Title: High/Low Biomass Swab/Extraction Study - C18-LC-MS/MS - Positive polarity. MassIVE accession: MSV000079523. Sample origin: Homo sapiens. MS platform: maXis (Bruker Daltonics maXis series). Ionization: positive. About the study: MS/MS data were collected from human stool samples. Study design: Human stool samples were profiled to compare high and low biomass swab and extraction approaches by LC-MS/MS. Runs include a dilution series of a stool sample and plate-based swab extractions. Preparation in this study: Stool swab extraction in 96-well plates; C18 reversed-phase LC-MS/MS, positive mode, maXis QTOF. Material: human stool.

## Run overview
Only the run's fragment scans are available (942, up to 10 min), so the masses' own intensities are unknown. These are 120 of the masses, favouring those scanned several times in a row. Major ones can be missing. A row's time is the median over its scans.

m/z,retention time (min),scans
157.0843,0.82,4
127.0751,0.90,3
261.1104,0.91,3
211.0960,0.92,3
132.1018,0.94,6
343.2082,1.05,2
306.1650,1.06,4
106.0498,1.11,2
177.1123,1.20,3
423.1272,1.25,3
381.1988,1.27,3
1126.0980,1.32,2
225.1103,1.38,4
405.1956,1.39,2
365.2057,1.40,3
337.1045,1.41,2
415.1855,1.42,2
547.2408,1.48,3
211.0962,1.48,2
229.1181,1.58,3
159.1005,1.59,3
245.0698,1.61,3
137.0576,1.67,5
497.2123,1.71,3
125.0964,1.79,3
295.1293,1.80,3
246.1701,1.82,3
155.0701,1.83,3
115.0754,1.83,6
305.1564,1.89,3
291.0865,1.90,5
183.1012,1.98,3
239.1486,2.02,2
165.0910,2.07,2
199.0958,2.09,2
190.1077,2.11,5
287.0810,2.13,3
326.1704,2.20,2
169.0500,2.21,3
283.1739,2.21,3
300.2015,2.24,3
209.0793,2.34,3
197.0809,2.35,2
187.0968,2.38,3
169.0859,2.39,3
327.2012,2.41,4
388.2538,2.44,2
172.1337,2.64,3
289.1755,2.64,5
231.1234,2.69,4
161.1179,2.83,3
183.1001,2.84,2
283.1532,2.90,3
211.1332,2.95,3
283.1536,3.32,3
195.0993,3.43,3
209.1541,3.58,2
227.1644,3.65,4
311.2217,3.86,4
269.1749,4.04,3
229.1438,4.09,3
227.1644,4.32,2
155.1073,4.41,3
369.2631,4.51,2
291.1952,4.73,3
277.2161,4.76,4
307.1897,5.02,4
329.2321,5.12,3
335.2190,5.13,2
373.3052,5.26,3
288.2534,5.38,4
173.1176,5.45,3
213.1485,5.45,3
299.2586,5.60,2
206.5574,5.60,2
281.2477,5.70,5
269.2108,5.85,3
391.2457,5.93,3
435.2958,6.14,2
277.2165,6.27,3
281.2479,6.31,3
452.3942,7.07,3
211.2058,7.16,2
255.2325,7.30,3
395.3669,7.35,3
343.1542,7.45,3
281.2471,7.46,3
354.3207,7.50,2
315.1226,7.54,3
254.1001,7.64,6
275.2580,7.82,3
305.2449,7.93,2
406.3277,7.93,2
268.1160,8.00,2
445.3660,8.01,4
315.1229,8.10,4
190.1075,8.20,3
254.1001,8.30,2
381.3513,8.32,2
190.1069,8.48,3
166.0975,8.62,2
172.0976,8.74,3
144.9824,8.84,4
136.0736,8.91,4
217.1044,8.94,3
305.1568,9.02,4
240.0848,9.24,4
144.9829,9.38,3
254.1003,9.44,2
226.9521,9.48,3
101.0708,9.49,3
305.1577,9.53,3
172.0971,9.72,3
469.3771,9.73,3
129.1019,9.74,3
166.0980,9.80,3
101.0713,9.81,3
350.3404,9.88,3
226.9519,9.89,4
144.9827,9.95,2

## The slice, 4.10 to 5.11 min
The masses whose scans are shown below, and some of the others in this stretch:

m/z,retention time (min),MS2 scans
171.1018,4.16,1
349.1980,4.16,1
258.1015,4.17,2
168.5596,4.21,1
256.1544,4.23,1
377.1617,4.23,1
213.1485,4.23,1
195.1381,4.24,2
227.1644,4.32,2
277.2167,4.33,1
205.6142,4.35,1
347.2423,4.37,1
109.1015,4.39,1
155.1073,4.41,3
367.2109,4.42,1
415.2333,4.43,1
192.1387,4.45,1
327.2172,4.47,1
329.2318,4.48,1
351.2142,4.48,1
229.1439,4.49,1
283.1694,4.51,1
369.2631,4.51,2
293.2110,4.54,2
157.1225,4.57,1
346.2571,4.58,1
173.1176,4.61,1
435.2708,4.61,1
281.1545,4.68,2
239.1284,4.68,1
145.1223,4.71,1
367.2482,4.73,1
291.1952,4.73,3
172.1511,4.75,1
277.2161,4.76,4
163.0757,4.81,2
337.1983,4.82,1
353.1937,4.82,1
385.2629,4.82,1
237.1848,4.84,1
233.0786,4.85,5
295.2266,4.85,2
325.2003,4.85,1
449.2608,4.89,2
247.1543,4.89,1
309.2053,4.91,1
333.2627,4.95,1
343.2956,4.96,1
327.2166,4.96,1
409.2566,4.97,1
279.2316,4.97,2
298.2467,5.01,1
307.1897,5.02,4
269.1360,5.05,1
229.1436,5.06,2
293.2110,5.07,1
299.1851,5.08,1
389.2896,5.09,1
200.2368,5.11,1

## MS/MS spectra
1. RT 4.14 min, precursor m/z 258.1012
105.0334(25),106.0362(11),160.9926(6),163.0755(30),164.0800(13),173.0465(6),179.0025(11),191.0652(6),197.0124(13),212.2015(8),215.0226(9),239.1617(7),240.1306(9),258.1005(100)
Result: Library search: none. Formula: undetermined.

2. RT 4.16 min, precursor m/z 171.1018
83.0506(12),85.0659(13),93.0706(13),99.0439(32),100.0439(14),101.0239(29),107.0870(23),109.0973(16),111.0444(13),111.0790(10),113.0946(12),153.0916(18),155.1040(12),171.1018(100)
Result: The ion is C9H15O3+.

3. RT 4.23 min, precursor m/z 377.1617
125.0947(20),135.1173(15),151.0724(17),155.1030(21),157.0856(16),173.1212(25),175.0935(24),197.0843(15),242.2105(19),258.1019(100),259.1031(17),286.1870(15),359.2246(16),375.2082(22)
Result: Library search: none. Formula: undetermined. By mass alone: 135.1173 C10H15+.

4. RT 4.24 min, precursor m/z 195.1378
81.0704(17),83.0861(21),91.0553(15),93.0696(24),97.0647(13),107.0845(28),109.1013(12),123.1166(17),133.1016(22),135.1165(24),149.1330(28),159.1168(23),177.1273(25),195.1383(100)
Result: The ion is C12H19O2+. Confidence 1.00.
Peak assignments:
- 195.1383: C12H19O2+ (precursor)
- 177.1273: C12H17O+ loss of H2O
- 159.1168: C12H15+ loss of 2 H2O
- 149.1330: C11H17+ loss of CH2O2
- 135.1165: C10H15+ loss of C2H4O2
- 133.1016: C10H13+ loss of C2H6O2
- 123.1166: C9H15+ loss of C3H4O2
- 109.1013: C8H13+ loss of C4H6O2
- 107.0845: C8H11+ loss of C4H8O2
- 97.0647: C6H9O+ loss of C6H10O
- 93.0696: C7H9+
- 91.0553: C7H7+
- 83.0861: C6H11+
- 81.0704: C6H9+

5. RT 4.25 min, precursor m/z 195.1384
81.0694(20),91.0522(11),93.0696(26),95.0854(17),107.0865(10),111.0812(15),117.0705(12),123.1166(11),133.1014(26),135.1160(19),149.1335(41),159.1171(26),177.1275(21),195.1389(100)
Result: The ion is C12H19O2+. Confidence 1.00.
Peak assignments:
- 195.1389: C12H19O2+ (precursor)
- 177.1275: C12H17O+ loss of H2O
- 159.1171: C12H15+ loss of 2 H2O
- 149.1335: C11H17+ loss of CH2O2
- 135.1160: C10H15+ loss of C2H4O2
- 133.1014: C10H13+ loss of C2H6O2
- 123.1166: C9H15+ loss of C3H4O2
- 117.0705: C9H9+
- 111.0812: C7H11O+ loss of C5H8O
- 107.0865: C8H11+ loss of C4H8O2
- 95.0854: C7H11+
- 93.0696: C7H9+
- 81.0694: C6H9+

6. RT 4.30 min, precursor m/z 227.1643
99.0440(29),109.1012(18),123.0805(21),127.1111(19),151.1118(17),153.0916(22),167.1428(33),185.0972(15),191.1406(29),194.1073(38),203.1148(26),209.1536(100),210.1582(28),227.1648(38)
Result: The ion is C13H23O3+. Confidence 0.98.
Peak assignments:
- 227.1648: C13H23O3+ (precursor)
- 209.1536: C13H21O2+ loss of H2O
- 167.1428: C11H19O+ loss of C2H4O2
- 153.0916: C9H13O2+ loss of C4H10O
- 151.1118: C10H15O+ loss of C3H8O2
- 127.1111: C8H15O+
- 123.0805: C8H11O+
- 109.1012: C8H13+
- 99.0440: C5H7O2+

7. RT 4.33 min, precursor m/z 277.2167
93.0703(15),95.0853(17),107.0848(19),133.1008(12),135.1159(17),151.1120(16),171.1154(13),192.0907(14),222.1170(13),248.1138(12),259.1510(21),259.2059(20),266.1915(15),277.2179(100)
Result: Ion formula probably C18H29O2+.

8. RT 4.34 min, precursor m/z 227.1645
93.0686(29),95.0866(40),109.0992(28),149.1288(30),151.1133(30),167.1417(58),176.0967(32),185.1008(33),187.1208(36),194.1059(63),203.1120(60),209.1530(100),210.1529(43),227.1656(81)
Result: Ion formula probably C13H23O3+. Some main peaks are unassigned, so the spectrum may be mixed.

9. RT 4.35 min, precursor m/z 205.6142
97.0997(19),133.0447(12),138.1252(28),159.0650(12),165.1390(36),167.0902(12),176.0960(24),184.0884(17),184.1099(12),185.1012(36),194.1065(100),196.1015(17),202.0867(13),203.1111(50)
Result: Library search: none. Formula: undetermined.

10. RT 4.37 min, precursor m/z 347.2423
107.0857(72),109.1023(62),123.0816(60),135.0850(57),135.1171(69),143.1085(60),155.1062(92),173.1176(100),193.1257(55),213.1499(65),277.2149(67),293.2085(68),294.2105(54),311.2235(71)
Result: Ion formula probably C18H35O6+. This ion alone may not settle the call.

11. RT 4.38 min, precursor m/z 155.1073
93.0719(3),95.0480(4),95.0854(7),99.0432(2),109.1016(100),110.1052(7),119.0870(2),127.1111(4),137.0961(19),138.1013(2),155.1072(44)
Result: The ion is C9H15O2+. Confidence 1.00.
Peak assignments:
- 155.1072: C9H15O2+ (precursor)
- 137.0961: C9H13O+ loss of H2O
- 127.1111: C8H15O+ loss of CO
- 109.1016: C8H13+ loss of CH2O2
- 95.0854: C7H11+ loss of C2H4O2

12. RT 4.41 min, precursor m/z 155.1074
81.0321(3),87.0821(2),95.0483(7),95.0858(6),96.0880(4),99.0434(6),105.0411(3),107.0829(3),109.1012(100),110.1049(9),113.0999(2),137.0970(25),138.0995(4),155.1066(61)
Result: C9H15O2+; most likely C9H14O2 as [M+H]+. No structure assigned. Confidence 0.96.
Peak assignments:
- 155.1066: C9H15O2+ (precursor)
- 137.0970: C9H13O+ loss of H2O
- 109.1012: C8H13+ loss of CH2O2
- 99.0434: C5H7O2+ loss of C4H8
- 95.0858: C7H11+ loss of C2H4O2
- 95.0483: C6H7O+ loss of C3H8O
Ranked candidates for C9H14O2 [M+H]+:
- 43% 2-nonen-4-olide, CCCCCC1C=CC(=O)O1
- 5% 2-butan-2-yl-2,3-dihydropyran-6-one, CCC(C)C1CC=CC(=O)O1
- 3% 2-butyl-3-methyl-2H-furan-5-one, CCCCC1OC(=O)C=C1C
- 49% other

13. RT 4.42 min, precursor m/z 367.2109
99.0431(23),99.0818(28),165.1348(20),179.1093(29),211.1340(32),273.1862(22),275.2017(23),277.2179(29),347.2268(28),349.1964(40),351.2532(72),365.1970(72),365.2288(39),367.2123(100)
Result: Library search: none. Formula: undetermined. By mass alone: 99.0818 C6H11O+.

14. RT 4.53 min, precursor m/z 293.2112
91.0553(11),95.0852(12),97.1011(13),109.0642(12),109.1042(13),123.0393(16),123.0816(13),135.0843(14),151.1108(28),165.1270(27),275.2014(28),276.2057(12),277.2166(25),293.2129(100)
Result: The ion is C18H29O3+. Confidence 0.94.
Peak assignments:
- 293.2129: C18H29O3+ (precursor)
- 275.2014: C18H27O2+ loss of H2O
- 165.1270: C11H17O+
- 151.1108: C10H15O+
- 123.0816: C8H11O+
- 109.0642: C7H9O+
- 97.1011: C7H13+
- 95.0852: C7H11+
- 91.0553: C7H7+

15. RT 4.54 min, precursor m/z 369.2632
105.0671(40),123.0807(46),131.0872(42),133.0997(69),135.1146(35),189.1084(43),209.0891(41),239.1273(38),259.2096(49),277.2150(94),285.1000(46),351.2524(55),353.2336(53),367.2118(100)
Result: Ion formula probably C21H37O5+. This scan alone may not settle the call. Some main peaks are unassigned, so the spectrum may be mixed.

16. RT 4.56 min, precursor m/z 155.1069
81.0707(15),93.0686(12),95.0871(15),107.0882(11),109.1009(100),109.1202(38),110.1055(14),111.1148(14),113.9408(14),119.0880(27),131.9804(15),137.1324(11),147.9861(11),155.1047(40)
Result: The ion is C9H15O2+.

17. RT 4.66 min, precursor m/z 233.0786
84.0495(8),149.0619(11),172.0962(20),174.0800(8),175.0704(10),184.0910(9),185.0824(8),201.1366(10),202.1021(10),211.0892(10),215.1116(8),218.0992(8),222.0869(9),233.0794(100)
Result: Ion formula probably C11H14NaO4+. This ion alone may not settle the call.

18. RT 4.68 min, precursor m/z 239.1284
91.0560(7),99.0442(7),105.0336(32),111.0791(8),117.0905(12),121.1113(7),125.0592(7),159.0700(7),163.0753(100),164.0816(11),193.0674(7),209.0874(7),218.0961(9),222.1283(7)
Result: C13H19O4+; most likely C13H18O4 as [M+H]+. No structure assigned. Confidence 0.80. Class: Benzene and substituted derivatives.
Peak assignments:
- 163.0753: C10H11O2+ loss of C3H8O2
- 125.0592: C7H9O2+
- 117.0905: C6H13O2+
- 111.0791: C7H11O+
- 105.0336: C7H5O+
- 99.0442: C5H7O2+
Ranked candidates for C13H18O4 [M+H]+:
- 37% 1-(2-hydroxypropoxy)propan-2-yl benzoate, CC(O)COCC(C)OC(=O)c1ccccc1
- 7% 1-(1-hydroxypropan-2-yloxy)propan-2-yl benzoate, CC(CO)OCC(C)OC(=O)c1ccccc1
- 56% other

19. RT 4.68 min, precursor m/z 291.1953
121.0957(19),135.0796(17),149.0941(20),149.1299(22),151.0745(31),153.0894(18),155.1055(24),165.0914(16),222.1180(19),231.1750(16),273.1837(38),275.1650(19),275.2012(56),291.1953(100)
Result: Ion formula probably C18H27O3+.

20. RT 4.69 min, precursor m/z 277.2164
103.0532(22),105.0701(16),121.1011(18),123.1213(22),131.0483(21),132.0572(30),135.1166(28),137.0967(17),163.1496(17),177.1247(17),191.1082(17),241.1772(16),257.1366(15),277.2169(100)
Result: Ion formula probably C18H29O2+.

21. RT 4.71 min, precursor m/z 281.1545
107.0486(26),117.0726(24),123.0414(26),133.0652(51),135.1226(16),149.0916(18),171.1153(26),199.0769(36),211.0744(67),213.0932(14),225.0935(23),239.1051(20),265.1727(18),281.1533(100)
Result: Ion formula probably C19H21O2+. Some main peaks are unassigned, so the spectrum may be mixed.

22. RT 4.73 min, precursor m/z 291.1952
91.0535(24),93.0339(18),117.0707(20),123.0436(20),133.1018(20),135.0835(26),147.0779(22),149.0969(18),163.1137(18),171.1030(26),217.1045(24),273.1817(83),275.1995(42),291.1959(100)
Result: Ion formula probably C18H27O3+.

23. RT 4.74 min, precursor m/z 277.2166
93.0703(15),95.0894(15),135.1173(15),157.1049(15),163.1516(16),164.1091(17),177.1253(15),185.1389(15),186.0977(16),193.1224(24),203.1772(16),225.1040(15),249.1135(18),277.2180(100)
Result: Ion formula probably C18H29O2+. Some main peaks are unassigned, so the spectrum may be mixed.

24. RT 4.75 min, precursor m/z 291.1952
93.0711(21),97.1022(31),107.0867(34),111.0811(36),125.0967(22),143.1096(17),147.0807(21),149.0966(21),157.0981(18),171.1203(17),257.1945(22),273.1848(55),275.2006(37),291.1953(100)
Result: Ion formula probably C18H27O3+. Confidence 0.57.
Peak assignments:
- 291.1953: C18H27O3+ (precursor)
- 273.1848: C18H25O2+ loss of H2O
- 149.0966: C10H13O+
- 147.0807: C10H11O+
- 125.0967: C8H13O+
- 111.0811: C7H11O+
- 107.0867: C8H11+
- 97.1022: C7H13+
- 93.0711: C7H9+

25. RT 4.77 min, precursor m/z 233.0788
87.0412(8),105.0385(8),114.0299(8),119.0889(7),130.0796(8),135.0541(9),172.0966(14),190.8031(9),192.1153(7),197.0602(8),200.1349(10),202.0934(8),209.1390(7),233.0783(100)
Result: Ion formula probably C11H14NaO4+. This ion alone may not settle the call.

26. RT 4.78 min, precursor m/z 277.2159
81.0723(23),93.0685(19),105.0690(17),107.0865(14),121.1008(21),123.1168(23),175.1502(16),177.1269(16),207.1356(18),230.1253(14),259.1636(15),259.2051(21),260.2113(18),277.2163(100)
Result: Ion formula probably C18H29O2+.

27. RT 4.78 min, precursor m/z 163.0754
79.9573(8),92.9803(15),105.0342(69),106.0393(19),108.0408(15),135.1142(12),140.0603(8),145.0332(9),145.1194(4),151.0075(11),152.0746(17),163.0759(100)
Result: Ion formula probably C10H11O2+.

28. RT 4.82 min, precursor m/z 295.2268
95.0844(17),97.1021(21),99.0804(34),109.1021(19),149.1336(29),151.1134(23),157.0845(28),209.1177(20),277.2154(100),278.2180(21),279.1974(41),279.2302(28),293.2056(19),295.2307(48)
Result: The ion is C18H31O3+. Confidence 0.99.
Peak assignments:
- 279.1974: C17H27O3+ loss of CH4
- 277.2154: C18H29O2+ loss of H2O
- 209.1177: C12H17O3+ loss of C6H14
- 157.0845: C8H13O3+
- 151.1134: C10H15O+
- 149.1336: C11H17+
- 109.1021: C8H13+
- 99.0804: C6H11O+
- 97.1021: C7H13+
- 95.0844: C7H11+

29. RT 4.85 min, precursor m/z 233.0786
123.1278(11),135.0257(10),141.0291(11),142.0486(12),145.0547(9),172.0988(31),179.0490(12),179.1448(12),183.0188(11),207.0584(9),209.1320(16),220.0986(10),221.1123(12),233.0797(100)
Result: Ion formula probably C11H14NaO4+. This ion alone may not settle the call. Some main peaks are unassigned, so the spectrum may be mixed.

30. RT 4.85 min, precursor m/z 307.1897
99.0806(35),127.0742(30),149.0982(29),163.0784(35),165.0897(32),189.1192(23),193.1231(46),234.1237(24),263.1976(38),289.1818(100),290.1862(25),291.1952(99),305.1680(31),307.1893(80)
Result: Ion formula probably C18H27O4+. This scan alone may not settle the call.

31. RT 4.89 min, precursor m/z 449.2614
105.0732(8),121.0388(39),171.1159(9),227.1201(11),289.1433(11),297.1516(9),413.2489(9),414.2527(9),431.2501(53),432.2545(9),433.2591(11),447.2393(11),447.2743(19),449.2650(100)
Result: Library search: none. Formula: undetermined. Precursor loses H2O to 431.2501.

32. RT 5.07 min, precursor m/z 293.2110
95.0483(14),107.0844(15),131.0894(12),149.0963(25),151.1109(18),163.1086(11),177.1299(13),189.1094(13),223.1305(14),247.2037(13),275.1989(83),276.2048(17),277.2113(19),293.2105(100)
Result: The ion is C18H29O3+. Confidence 0.97.
Peak assignments:
- 293.2105: C18H29O3+ (precursor)
- 275.1989: C18H27O2+ loss of H2O
- 247.2037: C17H27O+ loss of CH2O2
- 151.1109: C10H15O+
- 149.0963: C10H13O+
- 107.0844: C8H11+
- 95.0483: C6H7O+

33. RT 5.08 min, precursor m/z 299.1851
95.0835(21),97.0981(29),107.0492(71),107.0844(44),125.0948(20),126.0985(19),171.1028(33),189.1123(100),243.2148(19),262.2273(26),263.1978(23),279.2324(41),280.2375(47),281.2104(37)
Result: Tentatively Artemether, COC1OC2OC3(C)CCC4C(C)CCC(C1C)C24OO3 (C16H26O5, [M+H]+). Some main peaks are unassigned, so the spectrum may be mixed.

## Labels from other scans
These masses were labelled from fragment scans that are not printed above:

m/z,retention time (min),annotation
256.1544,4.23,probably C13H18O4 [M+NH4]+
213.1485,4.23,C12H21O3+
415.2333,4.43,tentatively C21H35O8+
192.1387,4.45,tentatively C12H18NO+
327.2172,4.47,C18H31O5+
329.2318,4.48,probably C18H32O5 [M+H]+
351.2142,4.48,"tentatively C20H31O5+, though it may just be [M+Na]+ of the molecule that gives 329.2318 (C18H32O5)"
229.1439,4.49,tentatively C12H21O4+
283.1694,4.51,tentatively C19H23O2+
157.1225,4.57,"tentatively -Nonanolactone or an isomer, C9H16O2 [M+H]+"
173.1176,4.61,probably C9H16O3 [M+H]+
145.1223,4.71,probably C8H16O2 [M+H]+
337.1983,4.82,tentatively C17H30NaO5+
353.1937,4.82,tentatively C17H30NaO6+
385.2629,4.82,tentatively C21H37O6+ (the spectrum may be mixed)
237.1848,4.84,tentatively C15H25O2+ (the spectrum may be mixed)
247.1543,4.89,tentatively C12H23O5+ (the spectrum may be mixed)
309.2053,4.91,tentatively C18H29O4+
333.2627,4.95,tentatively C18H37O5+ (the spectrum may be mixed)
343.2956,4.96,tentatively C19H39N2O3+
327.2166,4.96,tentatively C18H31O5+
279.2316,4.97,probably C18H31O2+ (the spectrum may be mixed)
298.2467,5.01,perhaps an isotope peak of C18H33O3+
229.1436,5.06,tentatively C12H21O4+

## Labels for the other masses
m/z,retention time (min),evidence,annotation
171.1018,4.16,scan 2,probably C9H15O3+
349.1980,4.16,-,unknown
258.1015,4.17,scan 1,unknown
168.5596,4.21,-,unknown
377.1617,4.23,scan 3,unknown
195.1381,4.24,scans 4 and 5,C12H19O2+
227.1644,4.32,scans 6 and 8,C13H23O3+
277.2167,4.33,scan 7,tentatively C18H29O2+
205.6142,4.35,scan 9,unknown
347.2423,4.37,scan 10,tentatively C18H35O6+
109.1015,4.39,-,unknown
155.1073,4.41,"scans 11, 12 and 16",probably C9H14O2 [M+H]+
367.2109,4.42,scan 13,unknown
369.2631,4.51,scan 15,tentatively C21H37O5+ (the spectrum may be mixed)
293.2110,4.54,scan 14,C18H29O3+
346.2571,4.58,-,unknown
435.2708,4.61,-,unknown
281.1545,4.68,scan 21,tentatively C19H21O2+ (the spectrum may be mixed)
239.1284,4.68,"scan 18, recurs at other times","probably C13H18O4 [M+H]+ (perhaps background, or a peak's tail)"
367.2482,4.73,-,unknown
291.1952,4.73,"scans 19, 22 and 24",tentatively C18H27O3+
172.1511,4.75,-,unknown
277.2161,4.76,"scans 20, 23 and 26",tentatively C18H29O2+
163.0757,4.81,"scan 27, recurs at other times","tentatively C10H11O2+ (perhaps background, or a peak's tail)"
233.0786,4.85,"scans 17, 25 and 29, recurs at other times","tentatively C11H14NaO4+ (perhaps background, or a peak's tail)"
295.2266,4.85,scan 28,C18H31O3+
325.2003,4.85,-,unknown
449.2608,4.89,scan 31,unknown
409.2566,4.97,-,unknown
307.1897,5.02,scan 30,tentatively C18H27O4+
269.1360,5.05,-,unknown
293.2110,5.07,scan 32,C18H29O3+
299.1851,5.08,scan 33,"tentatively Artemether, C16H26O5 [M+H]+ (the spectrum may be mixed)"
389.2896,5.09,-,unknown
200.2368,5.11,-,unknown